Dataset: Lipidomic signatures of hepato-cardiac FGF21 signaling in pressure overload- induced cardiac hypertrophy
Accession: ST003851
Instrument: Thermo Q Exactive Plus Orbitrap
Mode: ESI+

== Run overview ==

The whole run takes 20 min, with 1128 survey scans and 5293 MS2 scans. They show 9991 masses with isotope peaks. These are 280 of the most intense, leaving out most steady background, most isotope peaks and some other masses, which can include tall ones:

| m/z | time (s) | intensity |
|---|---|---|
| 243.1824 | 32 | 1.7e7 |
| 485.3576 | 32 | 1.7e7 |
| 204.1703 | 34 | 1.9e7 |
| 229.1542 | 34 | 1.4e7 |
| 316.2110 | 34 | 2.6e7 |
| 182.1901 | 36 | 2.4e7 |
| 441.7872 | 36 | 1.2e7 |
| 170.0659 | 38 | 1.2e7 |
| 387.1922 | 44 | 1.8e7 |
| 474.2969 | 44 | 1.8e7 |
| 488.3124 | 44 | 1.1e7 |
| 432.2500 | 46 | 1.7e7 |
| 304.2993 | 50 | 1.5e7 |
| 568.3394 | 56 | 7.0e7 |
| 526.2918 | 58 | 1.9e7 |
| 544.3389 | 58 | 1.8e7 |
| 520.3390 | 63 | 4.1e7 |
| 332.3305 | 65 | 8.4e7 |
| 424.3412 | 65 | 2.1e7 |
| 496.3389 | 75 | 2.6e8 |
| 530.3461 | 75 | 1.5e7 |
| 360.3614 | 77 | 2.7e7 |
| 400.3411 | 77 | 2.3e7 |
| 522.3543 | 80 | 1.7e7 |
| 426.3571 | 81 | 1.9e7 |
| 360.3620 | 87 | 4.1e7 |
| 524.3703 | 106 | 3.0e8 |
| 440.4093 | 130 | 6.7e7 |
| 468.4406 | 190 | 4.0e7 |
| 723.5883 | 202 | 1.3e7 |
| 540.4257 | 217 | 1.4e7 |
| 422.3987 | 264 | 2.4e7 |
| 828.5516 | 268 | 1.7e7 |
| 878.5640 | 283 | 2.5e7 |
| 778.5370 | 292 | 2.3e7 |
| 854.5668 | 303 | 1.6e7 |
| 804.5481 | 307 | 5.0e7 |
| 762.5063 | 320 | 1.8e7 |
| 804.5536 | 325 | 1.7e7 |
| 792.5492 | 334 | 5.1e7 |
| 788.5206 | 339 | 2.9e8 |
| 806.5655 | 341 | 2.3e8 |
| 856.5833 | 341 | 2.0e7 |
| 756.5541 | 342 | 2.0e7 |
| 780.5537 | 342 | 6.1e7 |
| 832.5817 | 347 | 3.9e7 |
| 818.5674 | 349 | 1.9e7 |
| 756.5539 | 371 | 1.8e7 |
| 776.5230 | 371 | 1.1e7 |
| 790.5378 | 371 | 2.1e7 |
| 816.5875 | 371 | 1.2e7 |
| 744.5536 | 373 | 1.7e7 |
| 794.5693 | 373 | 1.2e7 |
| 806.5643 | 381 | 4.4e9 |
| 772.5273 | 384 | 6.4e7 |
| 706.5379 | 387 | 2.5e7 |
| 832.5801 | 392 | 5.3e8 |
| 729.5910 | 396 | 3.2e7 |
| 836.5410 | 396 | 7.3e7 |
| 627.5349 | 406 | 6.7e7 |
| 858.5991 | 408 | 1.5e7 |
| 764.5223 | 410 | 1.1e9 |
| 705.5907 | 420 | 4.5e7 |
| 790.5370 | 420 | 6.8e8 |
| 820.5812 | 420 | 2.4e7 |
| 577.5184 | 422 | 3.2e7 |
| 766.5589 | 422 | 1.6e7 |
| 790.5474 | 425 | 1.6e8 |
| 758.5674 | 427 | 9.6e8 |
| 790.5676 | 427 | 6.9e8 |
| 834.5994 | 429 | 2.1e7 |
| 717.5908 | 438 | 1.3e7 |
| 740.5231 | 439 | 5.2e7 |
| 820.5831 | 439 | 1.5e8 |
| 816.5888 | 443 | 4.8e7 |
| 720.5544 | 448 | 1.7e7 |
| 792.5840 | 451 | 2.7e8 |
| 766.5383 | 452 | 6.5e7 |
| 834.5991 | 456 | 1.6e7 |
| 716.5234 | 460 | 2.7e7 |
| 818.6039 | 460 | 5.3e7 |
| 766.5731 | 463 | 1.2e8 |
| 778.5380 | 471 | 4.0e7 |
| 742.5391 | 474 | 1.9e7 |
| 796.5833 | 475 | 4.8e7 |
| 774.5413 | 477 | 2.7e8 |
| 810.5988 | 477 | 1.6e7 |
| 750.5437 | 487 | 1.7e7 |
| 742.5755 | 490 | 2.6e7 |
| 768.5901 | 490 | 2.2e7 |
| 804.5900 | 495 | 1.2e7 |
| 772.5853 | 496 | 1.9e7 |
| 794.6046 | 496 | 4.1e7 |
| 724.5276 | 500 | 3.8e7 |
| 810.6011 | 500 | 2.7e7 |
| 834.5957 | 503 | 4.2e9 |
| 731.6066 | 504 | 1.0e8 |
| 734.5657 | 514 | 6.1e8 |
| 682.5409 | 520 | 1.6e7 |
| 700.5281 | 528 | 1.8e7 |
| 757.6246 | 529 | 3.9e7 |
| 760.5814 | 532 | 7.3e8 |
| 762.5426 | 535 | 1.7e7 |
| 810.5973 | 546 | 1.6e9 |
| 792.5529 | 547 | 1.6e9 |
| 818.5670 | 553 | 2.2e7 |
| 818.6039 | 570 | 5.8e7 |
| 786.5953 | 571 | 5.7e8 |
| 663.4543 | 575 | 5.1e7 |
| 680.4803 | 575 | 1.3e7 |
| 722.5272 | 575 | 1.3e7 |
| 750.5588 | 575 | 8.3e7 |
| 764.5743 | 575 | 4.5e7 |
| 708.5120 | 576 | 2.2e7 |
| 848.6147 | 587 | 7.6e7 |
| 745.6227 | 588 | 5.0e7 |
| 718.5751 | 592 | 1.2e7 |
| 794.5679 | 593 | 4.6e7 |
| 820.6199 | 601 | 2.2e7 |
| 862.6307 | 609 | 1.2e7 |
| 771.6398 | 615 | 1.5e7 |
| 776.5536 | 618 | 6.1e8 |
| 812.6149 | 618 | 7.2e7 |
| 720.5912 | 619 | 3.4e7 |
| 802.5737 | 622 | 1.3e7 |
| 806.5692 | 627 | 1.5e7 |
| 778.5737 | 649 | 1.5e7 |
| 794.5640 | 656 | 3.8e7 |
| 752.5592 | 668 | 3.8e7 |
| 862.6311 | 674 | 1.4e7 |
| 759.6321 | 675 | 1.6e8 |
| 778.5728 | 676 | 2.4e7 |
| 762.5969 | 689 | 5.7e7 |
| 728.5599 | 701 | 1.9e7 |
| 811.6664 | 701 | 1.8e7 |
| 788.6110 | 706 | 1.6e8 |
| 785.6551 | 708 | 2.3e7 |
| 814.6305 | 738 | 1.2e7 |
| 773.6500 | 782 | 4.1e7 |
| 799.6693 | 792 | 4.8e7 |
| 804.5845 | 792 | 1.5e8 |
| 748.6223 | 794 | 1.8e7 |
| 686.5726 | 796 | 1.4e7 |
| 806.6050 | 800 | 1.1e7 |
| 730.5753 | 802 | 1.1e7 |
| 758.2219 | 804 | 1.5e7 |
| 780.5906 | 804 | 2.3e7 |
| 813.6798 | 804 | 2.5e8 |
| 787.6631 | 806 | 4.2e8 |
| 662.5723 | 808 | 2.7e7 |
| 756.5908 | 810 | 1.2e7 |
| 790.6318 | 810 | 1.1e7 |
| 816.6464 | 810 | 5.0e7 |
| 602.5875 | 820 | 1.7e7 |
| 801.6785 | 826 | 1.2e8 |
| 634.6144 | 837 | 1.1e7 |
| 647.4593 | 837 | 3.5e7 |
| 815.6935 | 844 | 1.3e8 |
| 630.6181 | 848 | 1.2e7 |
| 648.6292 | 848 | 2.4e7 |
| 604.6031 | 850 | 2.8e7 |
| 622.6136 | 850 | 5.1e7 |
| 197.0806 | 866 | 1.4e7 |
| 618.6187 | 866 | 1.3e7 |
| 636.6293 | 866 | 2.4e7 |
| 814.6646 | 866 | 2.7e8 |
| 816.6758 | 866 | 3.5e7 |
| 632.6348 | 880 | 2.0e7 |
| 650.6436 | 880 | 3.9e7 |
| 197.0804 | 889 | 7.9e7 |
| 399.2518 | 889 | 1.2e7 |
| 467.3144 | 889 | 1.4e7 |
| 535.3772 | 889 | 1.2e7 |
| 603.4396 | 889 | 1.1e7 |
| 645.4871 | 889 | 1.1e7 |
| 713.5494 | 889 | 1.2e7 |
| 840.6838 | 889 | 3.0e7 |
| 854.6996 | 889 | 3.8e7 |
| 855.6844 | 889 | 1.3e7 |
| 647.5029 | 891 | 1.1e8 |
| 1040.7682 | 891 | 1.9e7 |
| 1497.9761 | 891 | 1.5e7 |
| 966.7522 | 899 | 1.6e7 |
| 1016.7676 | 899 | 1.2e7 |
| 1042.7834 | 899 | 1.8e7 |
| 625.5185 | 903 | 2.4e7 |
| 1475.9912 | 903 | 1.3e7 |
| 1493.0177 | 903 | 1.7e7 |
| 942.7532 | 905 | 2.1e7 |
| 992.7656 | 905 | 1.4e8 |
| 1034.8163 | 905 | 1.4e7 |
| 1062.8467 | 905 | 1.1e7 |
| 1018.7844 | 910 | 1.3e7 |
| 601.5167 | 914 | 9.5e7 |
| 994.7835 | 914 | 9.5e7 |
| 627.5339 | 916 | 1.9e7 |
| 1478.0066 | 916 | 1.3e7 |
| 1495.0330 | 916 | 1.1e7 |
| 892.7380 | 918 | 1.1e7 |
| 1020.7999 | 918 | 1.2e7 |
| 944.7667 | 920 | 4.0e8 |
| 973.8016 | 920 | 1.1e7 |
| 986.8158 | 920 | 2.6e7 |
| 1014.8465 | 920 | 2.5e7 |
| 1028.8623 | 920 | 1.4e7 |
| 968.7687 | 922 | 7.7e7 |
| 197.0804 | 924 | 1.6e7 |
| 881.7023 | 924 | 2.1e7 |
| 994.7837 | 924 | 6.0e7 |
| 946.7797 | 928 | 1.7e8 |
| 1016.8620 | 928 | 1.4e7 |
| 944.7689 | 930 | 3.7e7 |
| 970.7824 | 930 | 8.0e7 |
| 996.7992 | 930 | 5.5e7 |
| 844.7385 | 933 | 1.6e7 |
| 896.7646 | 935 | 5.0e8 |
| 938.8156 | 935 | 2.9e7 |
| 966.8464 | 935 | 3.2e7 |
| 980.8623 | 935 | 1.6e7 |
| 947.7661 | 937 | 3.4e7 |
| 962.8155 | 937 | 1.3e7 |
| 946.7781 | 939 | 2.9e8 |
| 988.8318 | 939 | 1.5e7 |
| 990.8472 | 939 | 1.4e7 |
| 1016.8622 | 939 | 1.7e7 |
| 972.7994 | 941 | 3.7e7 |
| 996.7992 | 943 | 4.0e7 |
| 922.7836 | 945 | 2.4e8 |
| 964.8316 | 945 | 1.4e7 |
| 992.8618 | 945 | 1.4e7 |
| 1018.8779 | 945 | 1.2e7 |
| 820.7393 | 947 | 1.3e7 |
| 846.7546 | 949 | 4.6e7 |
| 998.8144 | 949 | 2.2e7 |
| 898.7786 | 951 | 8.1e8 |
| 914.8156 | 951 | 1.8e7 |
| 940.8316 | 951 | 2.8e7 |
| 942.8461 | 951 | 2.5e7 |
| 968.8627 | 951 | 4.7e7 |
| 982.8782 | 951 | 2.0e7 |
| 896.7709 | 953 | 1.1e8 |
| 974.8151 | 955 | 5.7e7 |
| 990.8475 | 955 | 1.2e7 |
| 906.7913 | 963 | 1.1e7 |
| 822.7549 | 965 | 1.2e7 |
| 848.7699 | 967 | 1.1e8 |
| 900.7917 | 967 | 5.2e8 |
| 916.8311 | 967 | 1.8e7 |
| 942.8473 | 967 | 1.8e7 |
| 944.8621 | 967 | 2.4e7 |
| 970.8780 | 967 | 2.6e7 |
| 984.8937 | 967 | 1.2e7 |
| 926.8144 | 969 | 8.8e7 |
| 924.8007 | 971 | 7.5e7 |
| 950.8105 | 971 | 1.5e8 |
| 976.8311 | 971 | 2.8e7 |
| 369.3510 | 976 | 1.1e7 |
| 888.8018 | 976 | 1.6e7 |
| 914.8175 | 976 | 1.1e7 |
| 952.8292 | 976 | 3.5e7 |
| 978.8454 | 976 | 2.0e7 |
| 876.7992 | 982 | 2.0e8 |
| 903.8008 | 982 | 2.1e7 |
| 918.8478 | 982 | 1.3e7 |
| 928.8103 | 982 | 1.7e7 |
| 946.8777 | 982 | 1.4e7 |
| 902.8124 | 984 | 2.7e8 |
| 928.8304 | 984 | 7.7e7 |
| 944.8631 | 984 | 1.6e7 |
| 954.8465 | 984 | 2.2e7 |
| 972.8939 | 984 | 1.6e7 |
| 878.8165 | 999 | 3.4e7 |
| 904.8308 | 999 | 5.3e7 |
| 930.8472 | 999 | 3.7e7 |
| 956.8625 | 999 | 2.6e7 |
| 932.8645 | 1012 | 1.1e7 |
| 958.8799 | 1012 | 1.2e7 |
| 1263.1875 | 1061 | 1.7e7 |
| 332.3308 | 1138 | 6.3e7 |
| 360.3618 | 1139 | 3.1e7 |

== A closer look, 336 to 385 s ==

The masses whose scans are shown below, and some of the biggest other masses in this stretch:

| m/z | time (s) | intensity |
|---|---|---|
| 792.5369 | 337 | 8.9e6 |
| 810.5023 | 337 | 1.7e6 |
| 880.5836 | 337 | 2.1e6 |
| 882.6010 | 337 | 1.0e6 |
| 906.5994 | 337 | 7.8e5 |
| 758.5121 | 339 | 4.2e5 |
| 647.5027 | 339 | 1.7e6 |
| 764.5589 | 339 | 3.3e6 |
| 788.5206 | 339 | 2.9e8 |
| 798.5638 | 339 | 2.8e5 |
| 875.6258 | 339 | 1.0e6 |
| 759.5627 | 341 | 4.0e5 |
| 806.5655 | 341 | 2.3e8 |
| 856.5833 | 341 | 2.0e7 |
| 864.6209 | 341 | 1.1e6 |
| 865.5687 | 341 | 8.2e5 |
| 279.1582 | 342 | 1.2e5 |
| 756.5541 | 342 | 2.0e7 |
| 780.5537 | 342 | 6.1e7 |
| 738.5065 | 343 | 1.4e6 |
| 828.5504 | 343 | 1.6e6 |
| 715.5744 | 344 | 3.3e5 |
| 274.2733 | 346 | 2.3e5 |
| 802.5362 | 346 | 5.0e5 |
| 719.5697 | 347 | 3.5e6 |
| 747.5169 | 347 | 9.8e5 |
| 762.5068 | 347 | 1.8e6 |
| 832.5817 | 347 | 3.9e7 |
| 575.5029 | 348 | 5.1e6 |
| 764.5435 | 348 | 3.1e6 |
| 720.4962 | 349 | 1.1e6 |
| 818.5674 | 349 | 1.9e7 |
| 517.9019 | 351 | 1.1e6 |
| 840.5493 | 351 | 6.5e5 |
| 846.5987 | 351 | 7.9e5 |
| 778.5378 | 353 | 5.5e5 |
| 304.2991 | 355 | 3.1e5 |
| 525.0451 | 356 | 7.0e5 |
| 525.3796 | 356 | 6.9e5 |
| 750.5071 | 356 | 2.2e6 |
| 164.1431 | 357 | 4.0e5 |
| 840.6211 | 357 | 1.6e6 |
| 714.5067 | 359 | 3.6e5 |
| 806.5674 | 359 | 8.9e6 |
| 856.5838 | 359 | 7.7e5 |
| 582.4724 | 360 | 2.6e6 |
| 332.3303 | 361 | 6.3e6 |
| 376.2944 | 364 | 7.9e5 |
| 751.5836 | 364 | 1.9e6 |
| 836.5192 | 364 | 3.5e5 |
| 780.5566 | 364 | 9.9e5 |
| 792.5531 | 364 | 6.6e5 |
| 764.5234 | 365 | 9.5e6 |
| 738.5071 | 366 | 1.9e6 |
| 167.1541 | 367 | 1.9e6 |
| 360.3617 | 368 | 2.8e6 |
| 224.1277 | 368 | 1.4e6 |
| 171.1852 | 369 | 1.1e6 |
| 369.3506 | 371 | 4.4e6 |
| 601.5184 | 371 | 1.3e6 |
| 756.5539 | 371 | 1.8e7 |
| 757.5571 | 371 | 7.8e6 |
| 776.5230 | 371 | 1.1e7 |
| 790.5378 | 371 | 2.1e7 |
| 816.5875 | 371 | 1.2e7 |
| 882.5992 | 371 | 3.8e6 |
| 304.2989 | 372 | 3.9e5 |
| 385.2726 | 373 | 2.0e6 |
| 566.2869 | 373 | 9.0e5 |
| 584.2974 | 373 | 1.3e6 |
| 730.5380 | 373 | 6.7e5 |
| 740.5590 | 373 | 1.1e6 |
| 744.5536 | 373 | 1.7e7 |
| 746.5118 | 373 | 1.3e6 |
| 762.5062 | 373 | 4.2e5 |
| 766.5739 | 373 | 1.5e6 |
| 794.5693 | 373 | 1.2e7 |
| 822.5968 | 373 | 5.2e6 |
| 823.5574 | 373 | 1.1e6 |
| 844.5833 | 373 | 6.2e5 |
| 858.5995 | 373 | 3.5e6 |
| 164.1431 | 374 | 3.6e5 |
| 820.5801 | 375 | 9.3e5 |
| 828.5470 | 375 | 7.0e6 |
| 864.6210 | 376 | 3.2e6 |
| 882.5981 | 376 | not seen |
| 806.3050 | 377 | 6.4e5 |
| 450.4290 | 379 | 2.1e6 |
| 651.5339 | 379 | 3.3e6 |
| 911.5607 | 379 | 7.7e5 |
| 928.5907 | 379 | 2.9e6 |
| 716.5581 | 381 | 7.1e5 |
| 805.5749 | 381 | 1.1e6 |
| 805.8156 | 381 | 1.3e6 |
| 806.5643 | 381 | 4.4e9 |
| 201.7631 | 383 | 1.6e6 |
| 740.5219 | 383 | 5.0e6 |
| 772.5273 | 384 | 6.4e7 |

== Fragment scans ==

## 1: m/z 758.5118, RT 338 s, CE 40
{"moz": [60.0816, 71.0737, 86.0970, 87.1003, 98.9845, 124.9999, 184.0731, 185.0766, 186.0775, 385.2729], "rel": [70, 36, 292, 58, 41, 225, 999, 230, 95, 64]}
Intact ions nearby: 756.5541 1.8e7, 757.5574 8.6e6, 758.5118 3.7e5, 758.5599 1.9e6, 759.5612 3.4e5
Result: Tentative composition C44H73NO7P+. The spectrum may be mixed.
Assigned peaks: 60.0816 C3H10N+; 86.0970 C5H12N+; 98.9845 H4O4P+; 124.9999 C2H6O4P+; 184.0731 C5H15NO4P+

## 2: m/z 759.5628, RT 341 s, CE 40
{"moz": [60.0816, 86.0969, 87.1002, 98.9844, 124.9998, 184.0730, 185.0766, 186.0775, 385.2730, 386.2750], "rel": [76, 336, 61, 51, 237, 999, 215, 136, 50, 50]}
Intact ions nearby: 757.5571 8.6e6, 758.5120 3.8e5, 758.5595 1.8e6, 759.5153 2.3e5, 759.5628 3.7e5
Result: Small ions: 86.0969 C5H12N+, 60.0816 C3H10N+. Candidate ion formulas, none certain: C41H80N2O8P+ 0.24.

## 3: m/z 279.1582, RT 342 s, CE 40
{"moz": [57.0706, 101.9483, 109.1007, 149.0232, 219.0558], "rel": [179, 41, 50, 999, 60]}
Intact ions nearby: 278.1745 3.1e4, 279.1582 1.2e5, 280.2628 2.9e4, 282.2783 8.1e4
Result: [M+H]+ of C16H22O4; a weak lead is Diisobutyl phthalate, CC(C)COC(=O)c1ccccc1C(=O)OCC(C)C or something close to it. Estimated probability 0.52. Likely class: Benzene and substituted derivatives.
Assigned peaks: 57.0706 C4H9+; 109.1007 C8H13+ (C8H10O4 lost); 149.0232 C8H5O3+ (C8H18O lost)

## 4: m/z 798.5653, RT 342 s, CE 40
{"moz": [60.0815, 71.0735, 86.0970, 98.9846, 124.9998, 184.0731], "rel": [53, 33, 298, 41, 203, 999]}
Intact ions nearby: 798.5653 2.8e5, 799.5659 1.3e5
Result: [M+H]+ of PC 36:4;O, C44H80NO9P. Estimated probability 0.95.
Assigned peaks: 60.0815 C3H10N+; 86.0970 C5H12N+; 98.9846 H4O4P+; 124.9998 C2H6O4P+; 184.0731 C5H15NO4P+

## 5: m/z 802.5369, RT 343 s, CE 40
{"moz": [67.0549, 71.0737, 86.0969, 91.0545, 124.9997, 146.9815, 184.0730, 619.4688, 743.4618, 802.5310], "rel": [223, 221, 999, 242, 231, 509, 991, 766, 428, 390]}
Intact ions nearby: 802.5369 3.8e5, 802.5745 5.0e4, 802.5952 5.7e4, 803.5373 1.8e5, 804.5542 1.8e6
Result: Composition C44H78NNaO8P+; not identified further. Estimated probability 0.97. Likely class: Glycerophospholipids.
Assigned peaks: 67.0549 C5H7+; 86.0969 C5H12N+; 91.0545 C7H7+; 146.9815 C2H5NaO4P+; 743.4618 C41H69NaO8P+ (C3H9N lost); 802.5310 C44H78NNaO8P+ (precursor)

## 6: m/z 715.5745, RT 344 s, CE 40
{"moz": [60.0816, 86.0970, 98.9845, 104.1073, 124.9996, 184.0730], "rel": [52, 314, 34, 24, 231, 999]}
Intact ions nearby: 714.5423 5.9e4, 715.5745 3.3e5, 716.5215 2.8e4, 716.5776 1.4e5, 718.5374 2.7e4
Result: sphingomyelin; SM 35:2;O2; C40H79N2O6P; [M+H]+.
Assigned peaks: 60.0816 C3H10N+; 86.0970 C5H12N+; 124.9996 C2H6O4P+; 184.0730 C5H15NO4P+

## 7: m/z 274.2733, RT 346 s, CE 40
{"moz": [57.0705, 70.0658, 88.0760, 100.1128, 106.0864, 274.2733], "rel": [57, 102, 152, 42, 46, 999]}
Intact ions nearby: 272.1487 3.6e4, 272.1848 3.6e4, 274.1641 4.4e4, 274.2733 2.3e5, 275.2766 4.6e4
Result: Composition C16H36NO2+; not identified further. Estimated probability 1.00.
Assigned peaks: 57.0705 C4H9+; 70.0658 C4H8N+; 88.0760 C4H10NO+ (C12H26O lost); 100.1128 C6H14N+ (C10H22O2 lost); 106.0864 C4H12NO2+ (C12H24 lost); 274.2733 C16H36NO2+ (precursor)

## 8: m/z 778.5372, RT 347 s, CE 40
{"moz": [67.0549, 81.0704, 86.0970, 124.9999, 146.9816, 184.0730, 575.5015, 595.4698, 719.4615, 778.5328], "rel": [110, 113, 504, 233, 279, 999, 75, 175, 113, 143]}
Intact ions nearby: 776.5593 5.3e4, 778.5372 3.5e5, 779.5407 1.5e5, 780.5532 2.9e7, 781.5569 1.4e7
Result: Composition C42H78NNaO8P+; not identified further. Estimated probability 0.97. Likely class: Glycerophospholipids.
Assigned peaks: 67.0549 C5H7+; 81.0704 C6H9+; 86.0970 C5H12N+; 146.9816 C2H5NaO4P+; 719.4615 C39H69NaO8P+ (C3H9N lost); 778.5328 C42H78NNaO8P+ (precursor)

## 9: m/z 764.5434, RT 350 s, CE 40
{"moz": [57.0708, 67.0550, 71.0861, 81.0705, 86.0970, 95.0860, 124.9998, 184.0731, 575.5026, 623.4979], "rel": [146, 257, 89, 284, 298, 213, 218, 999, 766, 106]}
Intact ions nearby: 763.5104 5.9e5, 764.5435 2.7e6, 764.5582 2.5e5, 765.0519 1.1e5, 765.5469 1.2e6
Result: Tentative composition C40H79NO10P+. Estimated probability 0.80.
Assigned peaks: 57.0708 C4H9+; 67.0550 C5H7+; 71.0861 C5H11+; 81.0705 C6H9+; 95.0860 C7H11+; 124.9998 C2H6O4P+; 184.0731 C5H15NO4P+; 575.5026 C37H67O4+

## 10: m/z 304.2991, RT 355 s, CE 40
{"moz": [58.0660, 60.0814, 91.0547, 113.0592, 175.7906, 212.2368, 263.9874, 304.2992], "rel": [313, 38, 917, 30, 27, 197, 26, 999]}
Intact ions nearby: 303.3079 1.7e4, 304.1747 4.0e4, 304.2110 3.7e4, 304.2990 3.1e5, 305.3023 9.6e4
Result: Composition C21H38N+; not identified further. Estimated probability 1.00.
Assigned peaks: 58.0660 C3H8N+; 60.0814 C3H10N+; 91.0547 C7H7+; 212.2368 C14H30N+ (C7H8 lost); 304.2992 C21H38N+ (precursor)

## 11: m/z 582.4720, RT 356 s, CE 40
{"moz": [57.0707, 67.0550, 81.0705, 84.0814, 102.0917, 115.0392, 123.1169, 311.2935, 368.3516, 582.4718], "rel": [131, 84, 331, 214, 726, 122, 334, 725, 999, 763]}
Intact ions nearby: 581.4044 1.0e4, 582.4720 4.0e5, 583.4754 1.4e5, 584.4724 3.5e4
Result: Composition C34H64NO6+; not identified further. Estimated probability 0.93.
Assigned peaks: 57.0707 C4H9+; 67.0550 C5H7+; 81.0705 C6H9+; 84.0814 C5H10N+; 102.0917 C5H12NO+; 115.0392 C5H7O3+; 123.1169 C9H15+; 311.2935 C20H39O2+; 368.3516 C23H46NO2+; 582.4718 C34H64NO6+ (precursor)

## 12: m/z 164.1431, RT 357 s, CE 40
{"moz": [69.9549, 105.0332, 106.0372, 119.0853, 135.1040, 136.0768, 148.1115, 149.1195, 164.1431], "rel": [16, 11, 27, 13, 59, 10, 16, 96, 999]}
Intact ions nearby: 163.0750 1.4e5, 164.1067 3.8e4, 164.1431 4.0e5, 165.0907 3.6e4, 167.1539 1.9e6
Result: Ion C11H18N+, likely [M+H]+ of C11H17N; structure open. Estimated probability 0.92.
Assigned peaks: 119.0853 C9H11+ (C2H7N lost); 135.1040 C9H13N+•; 148.1115 C10H14N+ (CH4 lost); 149.1195 C10H15N+•; 164.1431 C11H18N+ (precursor)

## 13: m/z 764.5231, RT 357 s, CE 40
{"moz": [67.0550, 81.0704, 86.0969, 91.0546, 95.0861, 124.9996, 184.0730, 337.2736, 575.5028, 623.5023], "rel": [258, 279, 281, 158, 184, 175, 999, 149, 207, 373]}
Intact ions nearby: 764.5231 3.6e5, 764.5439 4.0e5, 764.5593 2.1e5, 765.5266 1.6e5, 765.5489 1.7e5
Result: Composition C43H75NO8P+; not identified further. Estimated probability 1.00. Likely class: Glycerophospholipids.
Assigned peaks: 67.0550 C5H7+; 81.0704 C6H9+; 86.0969 C5H12N+; 91.0546 C7H7+; 95.0861 C7H11+; 124.9996 C2H6O4P+; 184.0730 C5H15NO4P+; 337.2736 C21H37O3+; 575.5028 C37H67O4+ (C6H8NO4P lost)

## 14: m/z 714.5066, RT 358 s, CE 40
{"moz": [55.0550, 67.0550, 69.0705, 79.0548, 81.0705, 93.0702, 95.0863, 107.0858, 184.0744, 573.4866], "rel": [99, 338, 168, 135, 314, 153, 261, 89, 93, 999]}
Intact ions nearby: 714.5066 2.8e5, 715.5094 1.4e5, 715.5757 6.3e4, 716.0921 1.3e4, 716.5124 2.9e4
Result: Composition C39H73NO8P+; not identified further. Estimated probability 1.00.
Assigned peaks: 55.0550 C4H7+; 67.0550 C5H7+; 69.0705 C5H9+; 79.0548 C6H7+; 81.0705 C6H9+; 93.0702 C7H9+; 95.0863 C7H11+; 107.0858 C8H11+; 184.0744 C5H15NO4P+; 573.4866 C37H65O4+ (C2H8NO4P lost)

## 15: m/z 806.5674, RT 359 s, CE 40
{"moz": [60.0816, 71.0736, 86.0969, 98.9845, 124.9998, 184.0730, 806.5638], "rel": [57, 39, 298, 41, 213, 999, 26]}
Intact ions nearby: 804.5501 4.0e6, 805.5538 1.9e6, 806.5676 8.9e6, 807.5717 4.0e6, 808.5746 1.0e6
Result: [M+H]+ of PC 38:6, C46H80NO8P (rule-based lipid annotation).
Assigned peaks: 60.0816 C3H10N+; 86.0969 C5H12N+; 98.9845 H4O4P+; 124.9998 C2H6O4P+; 184.0730 C5H15NO4P+; 806.5638 C46H81NO8P+ (precursor)

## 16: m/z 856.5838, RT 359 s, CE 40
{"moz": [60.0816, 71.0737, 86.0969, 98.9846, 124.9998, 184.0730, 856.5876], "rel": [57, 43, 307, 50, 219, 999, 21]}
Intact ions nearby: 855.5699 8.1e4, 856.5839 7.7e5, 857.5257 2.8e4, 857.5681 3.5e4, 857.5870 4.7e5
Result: PC 42:9, C50H82NO8P, [M+H]+; phosphatidylcholine by its class-specific fragments.
Assigned peaks: 60.0816 C3H10N+; 86.0969 C5H12N+; 98.9846 H4O4P+; 124.9998 C2H6O4P+; 184.0730 C5H15NO4P+; 856.5876 C50H83NO8P+ (precursor)

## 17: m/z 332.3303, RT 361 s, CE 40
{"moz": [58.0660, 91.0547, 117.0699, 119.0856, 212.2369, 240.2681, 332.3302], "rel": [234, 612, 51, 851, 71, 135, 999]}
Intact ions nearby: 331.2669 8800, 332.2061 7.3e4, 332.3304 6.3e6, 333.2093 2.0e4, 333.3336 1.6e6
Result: Tentative composition C23H42N+. Estimated probability 0.79.
Assigned peaks: 58.0660 C3H8N+; 91.0547 C7H7+; 117.0699 C9H9+; 119.0856 C9H11+; 212.2369 C14H30N+ (C9H12 lost); 240.2681 C16H34N+ (C7H8 lost); 332.3302 C23H42N+ (precursor)

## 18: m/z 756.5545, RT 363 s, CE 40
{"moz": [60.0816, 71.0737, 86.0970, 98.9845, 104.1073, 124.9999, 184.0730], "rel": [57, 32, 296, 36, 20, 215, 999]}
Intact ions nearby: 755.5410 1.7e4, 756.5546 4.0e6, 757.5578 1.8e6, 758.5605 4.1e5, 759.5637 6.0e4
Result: Level 3: PC 34:3 | C42H78NO8P | [M+H]+.
Assigned peaks: 60.0816 C3H10N+; 86.0970 C5H12N+; 124.9999 C2H6O4P+; 184.0730 C5H15NO4P+

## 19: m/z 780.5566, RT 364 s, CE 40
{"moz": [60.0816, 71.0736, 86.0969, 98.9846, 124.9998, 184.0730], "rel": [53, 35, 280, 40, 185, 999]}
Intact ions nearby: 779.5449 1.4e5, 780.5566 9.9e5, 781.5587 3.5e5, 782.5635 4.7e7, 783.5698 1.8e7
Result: Level 3: PC 36:5 | C44H78NO8P | [M+H]+.
Assigned peaks: 60.0816 C3H10N+; 86.0969 C5H12N+; 124.9998 C2H6O4P+; 184.0730 C5H15NO4P+

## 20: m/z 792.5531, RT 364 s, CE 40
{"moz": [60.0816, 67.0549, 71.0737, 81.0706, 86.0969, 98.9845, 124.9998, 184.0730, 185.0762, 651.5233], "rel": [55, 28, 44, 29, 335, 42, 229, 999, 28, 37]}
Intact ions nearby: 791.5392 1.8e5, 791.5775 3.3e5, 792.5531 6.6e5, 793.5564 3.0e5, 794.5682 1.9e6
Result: Composition C45H79NO8P+; not identified further. Estimated probability 0.99. Likely class: Glycerophospholipids.
Assigned peaks: 60.0816 C3H10N+; 86.0969 C5H12N+; 98.9845 H4O4P+; 124.9998 C2H6O4P+; 184.0730 C5H15NO4P+

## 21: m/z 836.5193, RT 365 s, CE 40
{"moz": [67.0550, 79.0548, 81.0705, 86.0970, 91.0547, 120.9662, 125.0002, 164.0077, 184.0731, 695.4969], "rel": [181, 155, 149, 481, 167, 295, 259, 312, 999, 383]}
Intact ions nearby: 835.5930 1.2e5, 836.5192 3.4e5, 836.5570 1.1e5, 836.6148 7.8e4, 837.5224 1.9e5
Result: Small ions: 91.0547 C7H7+, 86.0970 C5H12N+, 81.0705 C6H9+, 79.0548 C6H7+, 67.0550 C5H7+. Possible markers: 91.0547 (benzyl or tropylium).

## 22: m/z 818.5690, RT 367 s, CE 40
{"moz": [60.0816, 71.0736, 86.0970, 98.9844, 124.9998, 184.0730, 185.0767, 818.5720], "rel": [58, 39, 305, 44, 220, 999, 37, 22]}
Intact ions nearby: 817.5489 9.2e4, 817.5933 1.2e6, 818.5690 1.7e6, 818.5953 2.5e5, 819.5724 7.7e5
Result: Composition C47H81NO8P+; not identified further. Estimated probability 0.94. Likely class: Glycerophospholipids.
Assigned peaks: 60.0816 C3H10N+; 86.0970 C5H12N+; 98.9844 H4O4P+; 124.9998 C2H6O4P+; 184.0730 C5H15NO4P+; 818.5720 C47H81NO8P+ (precursor)

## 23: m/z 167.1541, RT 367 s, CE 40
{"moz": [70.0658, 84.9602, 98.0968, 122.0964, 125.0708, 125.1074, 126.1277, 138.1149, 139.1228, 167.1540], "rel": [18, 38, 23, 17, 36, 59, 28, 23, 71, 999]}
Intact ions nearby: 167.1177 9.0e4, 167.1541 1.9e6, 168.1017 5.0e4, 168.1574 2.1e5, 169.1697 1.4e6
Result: Composition C10H19N2+; not identified further. Estimated probability 0.99.
Assigned peaks: 70.0658 C4H8N+ (C6H11N lost); 98.0968 C6H12N+ (C4H7N lost); 122.0964 C8H12N+ (C2H7N lost); 125.1074 C7H13N2+ (C3H6 lost); 126.1277 C8H16N+ (C2H3N lost); 139.1228 C8H15N2+ (C2H4 lost); 167.1540 C10H19N2+ (precursor)

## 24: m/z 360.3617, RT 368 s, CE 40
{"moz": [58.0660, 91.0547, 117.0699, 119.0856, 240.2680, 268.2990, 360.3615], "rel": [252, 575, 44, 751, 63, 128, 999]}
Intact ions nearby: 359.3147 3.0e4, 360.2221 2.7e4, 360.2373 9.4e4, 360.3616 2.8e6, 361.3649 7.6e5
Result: Composition C25H46N+; not identified further. Estimated probability 1.00. Likely class: Benzene and substituted derivatives.
Assigned peaks: 58.0660 C3H8N+; 91.0547 C7H7+; 117.0699 C9H9+; 119.0856 C9H11+; 240.2680 C16H34N+ (C9H12 lost); 268.2990 C18H38N+ (C7H8 lost); 360.3615 C25H46N+ (precursor)

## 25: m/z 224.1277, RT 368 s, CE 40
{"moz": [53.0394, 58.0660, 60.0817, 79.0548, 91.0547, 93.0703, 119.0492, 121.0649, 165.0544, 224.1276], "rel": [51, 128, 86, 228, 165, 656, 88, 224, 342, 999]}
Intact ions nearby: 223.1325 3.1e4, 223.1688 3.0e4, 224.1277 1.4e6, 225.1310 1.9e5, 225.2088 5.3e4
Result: Composition C12H18NO3+; not identified further. Estimated probability 1.00.
Assigned peaks: 53.0394 C4H5+ (C8H13NO3 lost); 58.0660 C3H8N+ (C9H10O3 lost); 60.0817 C3H10N+ (C9H8O3 lost); 79.0548 C6H7+ (C6H11NO3 lost); 91.0547 C7H7+ (C5H11NO3 lost); 93.0703 C7H9+ (C5H9NO3 lost); 119.0492 C8H7O+ (C4H11NO2 lost); 121.0649 C8H9O+ (C4H9NO2 lost); 165.0544 C9H9O3+ (C3H9N lost); 224.1276 C12H18NO3+ (precursor)
Possible structures for C12H18NO3 [M]+ (probability): tyrosine betaine, C[N+](C)(C)C(Cc1ccc(O)cc1)C(=O)O: 0.10; C[N+](C)(C)CC(OC(=O)O)c1ccccc1 (in silico): 0.05; something else: 0.85

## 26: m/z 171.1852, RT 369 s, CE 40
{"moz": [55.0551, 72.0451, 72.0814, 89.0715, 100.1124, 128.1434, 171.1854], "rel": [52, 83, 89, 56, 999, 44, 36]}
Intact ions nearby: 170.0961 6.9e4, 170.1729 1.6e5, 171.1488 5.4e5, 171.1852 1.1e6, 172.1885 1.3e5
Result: Ion C10H23N2+, likely [M+H]+ of C10H22N2; structure open. Estimated probability 0.89.
Assigned peaks: 55.0551 C4H7+ (C6H16N2 lost); 72.0814 C4H10N+ (C6H13N lost); 100.1124 C6H14N+ (C4H9N lost); 128.1434 C8H18N+ (C2H5N lost); 171.1854 C10H23N2+ (precursor)

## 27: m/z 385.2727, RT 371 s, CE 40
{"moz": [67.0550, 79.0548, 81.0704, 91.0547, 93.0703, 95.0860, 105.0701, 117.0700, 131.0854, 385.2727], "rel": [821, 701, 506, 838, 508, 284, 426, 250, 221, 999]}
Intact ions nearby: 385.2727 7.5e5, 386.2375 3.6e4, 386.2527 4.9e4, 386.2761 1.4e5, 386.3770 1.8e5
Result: Composition C25H37O3+; not identified further. Estimated probability 0.99.
Assigned peaks: 67.0550 C5H7+; 79.0548 C6H7+; 81.0704 C6H9+; 91.0547 C7H7+; 93.0703 C7H9+; 95.0860 C7H11+; 105.0701 C8H9+; 117.0700 C9H9+; 131.0854 C10H11+; 385.2727 C25H37O3+ (precursor)

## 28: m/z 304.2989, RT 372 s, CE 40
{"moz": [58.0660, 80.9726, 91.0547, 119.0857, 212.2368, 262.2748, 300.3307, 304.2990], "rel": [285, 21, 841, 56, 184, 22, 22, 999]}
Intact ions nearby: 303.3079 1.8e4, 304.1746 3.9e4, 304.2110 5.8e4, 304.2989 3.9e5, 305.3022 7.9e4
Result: [M]+ of C21H38N: Benzododecinium, CCCCCCCCCCCC[N+](C)(C)Cc1ccccc1, or an isomer much like it. Estimated probability 0.97. Likely class: Benzene and substituted derivatives.
Assigned peaks: 58.0660 C3H8N+; 91.0547 C7H7+; 119.0857 C9H11+ (C12H27N lost); 212.2368 C14H30N+ (C7H8 lost); 304.2990 C21H38N+ (precursor)

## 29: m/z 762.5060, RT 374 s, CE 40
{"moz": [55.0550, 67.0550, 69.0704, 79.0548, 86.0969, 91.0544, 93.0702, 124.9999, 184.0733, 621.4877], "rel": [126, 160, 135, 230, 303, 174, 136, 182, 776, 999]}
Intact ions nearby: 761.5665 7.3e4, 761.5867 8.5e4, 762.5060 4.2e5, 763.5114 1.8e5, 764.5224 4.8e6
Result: Composition C41H74NNaO8P+; not identified further. Estimated probability 0.96. Likely class: Glycerophospholipids. This ion alone may not settle the call.
Assigned peaks: 55.0550 C4H7+; 67.0550 C5H7+; 69.0704 C5H9+; 79.0548 C6H7+; 86.0969 C5H12N+; 91.0544 C7H7+; 93.0702 C7H9+

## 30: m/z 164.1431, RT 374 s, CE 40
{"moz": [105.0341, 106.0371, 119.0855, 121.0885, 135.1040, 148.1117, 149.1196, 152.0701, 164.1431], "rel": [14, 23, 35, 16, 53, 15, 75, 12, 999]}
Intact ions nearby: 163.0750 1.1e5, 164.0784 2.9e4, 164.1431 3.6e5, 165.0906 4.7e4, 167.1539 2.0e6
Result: Ion C11H18N+, likely [M+H]+ of C11H17N; structure open. Estimated probability 0.93.
Assigned peaks: 119.0855 C9H11+ (C2H7N lost); 121.0885 C8H11N+•; 135.1040 C9H13N+•; 148.1117 C10H14N+ (CH4 lost); 149.1196 C10H15N+•; 164.1431 C11H18N+ (precursor)

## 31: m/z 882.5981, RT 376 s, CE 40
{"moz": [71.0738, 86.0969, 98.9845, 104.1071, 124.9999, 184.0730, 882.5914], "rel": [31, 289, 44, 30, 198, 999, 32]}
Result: phosphatidylcholine; PC 44:10; C52H84NO8P; [M+H]+. Only the total of carbons and double bonds is known.
Assigned peaks: 86.0969 C5H12N+; 98.9845 H4O4P+; 124.9999 C2H6O4P+; 184.0730 C5H15NO4P+

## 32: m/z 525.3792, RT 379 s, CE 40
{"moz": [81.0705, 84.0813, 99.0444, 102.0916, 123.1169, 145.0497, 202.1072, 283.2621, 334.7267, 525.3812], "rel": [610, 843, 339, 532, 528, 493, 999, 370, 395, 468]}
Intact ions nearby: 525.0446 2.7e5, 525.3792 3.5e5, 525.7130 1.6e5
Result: Small ions: 123.1169 C9H15+, 84.0813 C5H10N+, 81.0705 C6H9+. Possible markers: 84.0813 (lysine or pipecolate immonium). The spectrum may be mixed.

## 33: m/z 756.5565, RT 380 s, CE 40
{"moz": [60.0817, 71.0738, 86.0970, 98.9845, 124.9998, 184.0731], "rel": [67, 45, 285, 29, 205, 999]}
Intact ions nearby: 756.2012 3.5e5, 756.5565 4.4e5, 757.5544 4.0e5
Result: Fragments are those of a phosphatidylcholine. Mass fits PC 34:3, C42H78NO8P, as [M+H]+.
Assigned peaks: 60.0817 C3H10N+; 86.0970 C5H12N+; 124.9998 C2H6O4P+; 184.0731 C5H15NO4P+

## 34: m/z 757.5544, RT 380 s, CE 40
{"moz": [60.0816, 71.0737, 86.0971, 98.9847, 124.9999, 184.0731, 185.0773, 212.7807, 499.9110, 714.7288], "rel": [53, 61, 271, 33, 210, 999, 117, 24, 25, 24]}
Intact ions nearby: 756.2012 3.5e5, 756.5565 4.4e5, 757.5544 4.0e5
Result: [M+H]+ of PC 34:3, C42H78NO8P. What was isolated is the M+1 isotope of that ion. Estimated probability 0.92.

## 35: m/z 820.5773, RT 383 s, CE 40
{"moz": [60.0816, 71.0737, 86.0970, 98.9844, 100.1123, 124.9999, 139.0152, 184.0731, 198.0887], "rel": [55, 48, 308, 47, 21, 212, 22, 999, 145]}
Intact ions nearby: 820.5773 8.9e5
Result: Small ions: 86.0970 C5H12N+, 60.0816 C3H10N+.

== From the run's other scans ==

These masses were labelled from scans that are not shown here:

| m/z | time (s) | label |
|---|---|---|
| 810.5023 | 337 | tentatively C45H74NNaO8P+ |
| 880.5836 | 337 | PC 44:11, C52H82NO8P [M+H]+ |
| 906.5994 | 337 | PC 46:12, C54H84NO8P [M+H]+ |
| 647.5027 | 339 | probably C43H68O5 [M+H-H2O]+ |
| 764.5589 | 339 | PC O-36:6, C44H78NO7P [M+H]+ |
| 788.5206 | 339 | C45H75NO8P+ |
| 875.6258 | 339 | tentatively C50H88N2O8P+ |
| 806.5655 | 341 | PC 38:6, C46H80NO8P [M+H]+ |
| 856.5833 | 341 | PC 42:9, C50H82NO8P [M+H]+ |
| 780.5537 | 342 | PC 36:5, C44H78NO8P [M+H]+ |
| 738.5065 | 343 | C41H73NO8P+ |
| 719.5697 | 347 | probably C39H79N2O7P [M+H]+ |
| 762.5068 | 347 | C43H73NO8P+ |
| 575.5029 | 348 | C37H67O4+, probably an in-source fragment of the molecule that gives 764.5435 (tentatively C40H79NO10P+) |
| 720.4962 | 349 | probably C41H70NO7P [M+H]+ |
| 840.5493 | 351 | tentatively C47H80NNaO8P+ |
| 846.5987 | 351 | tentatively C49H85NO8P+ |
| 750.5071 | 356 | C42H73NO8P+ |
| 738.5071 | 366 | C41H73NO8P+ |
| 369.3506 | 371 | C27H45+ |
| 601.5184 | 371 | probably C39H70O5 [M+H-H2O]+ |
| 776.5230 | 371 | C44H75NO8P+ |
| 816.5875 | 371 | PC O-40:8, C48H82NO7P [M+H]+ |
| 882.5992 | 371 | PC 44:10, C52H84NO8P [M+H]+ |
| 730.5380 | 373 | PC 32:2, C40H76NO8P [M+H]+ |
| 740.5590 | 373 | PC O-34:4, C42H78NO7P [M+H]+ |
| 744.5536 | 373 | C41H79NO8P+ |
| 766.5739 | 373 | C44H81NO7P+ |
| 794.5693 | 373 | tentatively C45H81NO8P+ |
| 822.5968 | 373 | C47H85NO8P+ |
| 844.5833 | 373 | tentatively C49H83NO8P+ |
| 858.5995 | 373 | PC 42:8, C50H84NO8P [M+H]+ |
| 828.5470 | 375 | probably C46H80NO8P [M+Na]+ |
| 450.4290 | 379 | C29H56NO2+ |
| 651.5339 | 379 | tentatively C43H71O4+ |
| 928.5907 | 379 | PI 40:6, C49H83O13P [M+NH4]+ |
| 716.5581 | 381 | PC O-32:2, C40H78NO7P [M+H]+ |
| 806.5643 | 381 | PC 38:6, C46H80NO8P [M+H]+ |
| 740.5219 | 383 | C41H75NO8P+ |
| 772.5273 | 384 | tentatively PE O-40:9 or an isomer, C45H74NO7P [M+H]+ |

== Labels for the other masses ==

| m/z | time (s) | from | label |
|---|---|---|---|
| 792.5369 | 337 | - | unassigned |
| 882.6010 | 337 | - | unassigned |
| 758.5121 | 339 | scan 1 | tentatively C44H73NO7P+ (the spectrum may be mixed) |
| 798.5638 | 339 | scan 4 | PC 36:4;O, C44H80NO9P [M+H]+ |
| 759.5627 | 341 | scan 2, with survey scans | probably an isotope peak of 756.5541 |
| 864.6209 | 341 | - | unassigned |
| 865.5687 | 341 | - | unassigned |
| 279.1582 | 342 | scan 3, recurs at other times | tentatively Diisobutyl phthalate or an isomer, C16H22O4 [M+H]+, usually a lab contaminant (perhaps background, or a peak's tail) |
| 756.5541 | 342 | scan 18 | PC 34:3, C42H78NO8P [M+H]+ |
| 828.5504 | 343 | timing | probably [M+Na]+ of the molecule that gives 806.5655 (PC 38:6) |
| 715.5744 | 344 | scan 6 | SM 35:2;O2, C40H79N2O6P [M+H]+ |
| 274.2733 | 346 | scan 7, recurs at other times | C16H36NO2+ (perhaps background, or a peak's tail) |
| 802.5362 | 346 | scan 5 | C44H78NNaO8P+ |
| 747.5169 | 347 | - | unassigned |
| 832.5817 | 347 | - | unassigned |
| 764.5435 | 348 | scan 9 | tentatively C40H79NO10P+ |
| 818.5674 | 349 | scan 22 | C47H81NO8P+ |
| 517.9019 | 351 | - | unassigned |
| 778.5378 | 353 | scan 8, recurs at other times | C42H78NNaO8P+ (perhaps background, or a peak's tail) |
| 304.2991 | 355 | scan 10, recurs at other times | C21H38N+ (perhaps background, or a peak's tail) |
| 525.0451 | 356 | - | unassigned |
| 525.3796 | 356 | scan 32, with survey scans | probably an isotope peak of 525.0451 |
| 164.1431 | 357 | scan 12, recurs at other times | probably C11H17N [M+H]+ (perhaps background, or a peak's tail) |
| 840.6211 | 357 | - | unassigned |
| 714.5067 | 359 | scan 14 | C39H73NO8P+ |
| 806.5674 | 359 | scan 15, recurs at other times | PC 38:6, C46H80NO8P [M+H]+ (perhaps background, or a peak's tail) |
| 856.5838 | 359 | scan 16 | PC 42:9, C50H82NO8P [M+H]+ |
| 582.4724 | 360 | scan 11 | C34H64NO6+ |
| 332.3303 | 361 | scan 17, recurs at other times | tentatively C23H42N+ (perhaps background, or a peak's tail) |
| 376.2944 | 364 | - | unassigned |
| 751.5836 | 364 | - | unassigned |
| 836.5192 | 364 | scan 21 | unassigned |
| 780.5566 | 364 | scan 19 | PC 36:5, C44H78NO8P [M+H]+ |
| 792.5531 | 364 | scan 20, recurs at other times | C45H79NO8P+ (perhaps background, or a peak's tail) |
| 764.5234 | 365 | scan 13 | C43H75NO8P+ |
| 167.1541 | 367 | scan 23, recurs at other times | C10H19N2+ (perhaps background, or a peak's tail) |
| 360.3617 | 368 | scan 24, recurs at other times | C25H46N+ (perhaps background, or a peak's tail) |
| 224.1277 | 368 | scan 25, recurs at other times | C12H18NO3+ (perhaps background, or a peak's tail) |
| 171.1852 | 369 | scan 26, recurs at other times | probably C10H22N2 [M+H]+ (perhaps background, or a peak's tail) |
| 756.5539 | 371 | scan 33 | PC 34:3, C42H78NO8P [M+H]+ |
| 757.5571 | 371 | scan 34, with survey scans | probably an isotope peak of 756.5539 |
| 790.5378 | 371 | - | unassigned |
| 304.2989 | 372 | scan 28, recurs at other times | Benzododecinium or an isomer, C21H38N [M]+, usually a lab contaminant (perhaps background, or a peak's tail) |
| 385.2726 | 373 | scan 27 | C25H37O3+ |
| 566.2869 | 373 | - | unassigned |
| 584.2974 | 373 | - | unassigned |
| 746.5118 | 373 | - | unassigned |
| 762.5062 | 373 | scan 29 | probably C41H74NNaO8P+ |
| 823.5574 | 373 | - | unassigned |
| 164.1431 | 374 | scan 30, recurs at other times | probably C11H17N [M+H]+ (perhaps background, or a peak's tail) |
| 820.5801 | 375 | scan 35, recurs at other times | unassigned (perhaps background, or a peak's tail) |
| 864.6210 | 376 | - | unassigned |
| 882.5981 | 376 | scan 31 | PC 44:10, C52H84NO8P [M+H]+ (not in the survey scan, so doubtful) |
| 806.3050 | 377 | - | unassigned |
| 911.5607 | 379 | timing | probably [M+H]+ of the molecule that gives 928.5907 (PI 40:6) |
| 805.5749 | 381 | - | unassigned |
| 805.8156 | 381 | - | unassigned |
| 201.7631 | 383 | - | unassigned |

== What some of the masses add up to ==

- At 341 s, 2 masses probably come from one molecule, PC 38:6 (C46H80NO8P): 806.5655 [M+H]+ and 828.5504 [M+Na]+.
- At 379 s, 2 masses probably come from one molecule, PI 40:6 (C49H83O13P): 928.5907 [M+NH4]+ and 911.5607 [M+H]+.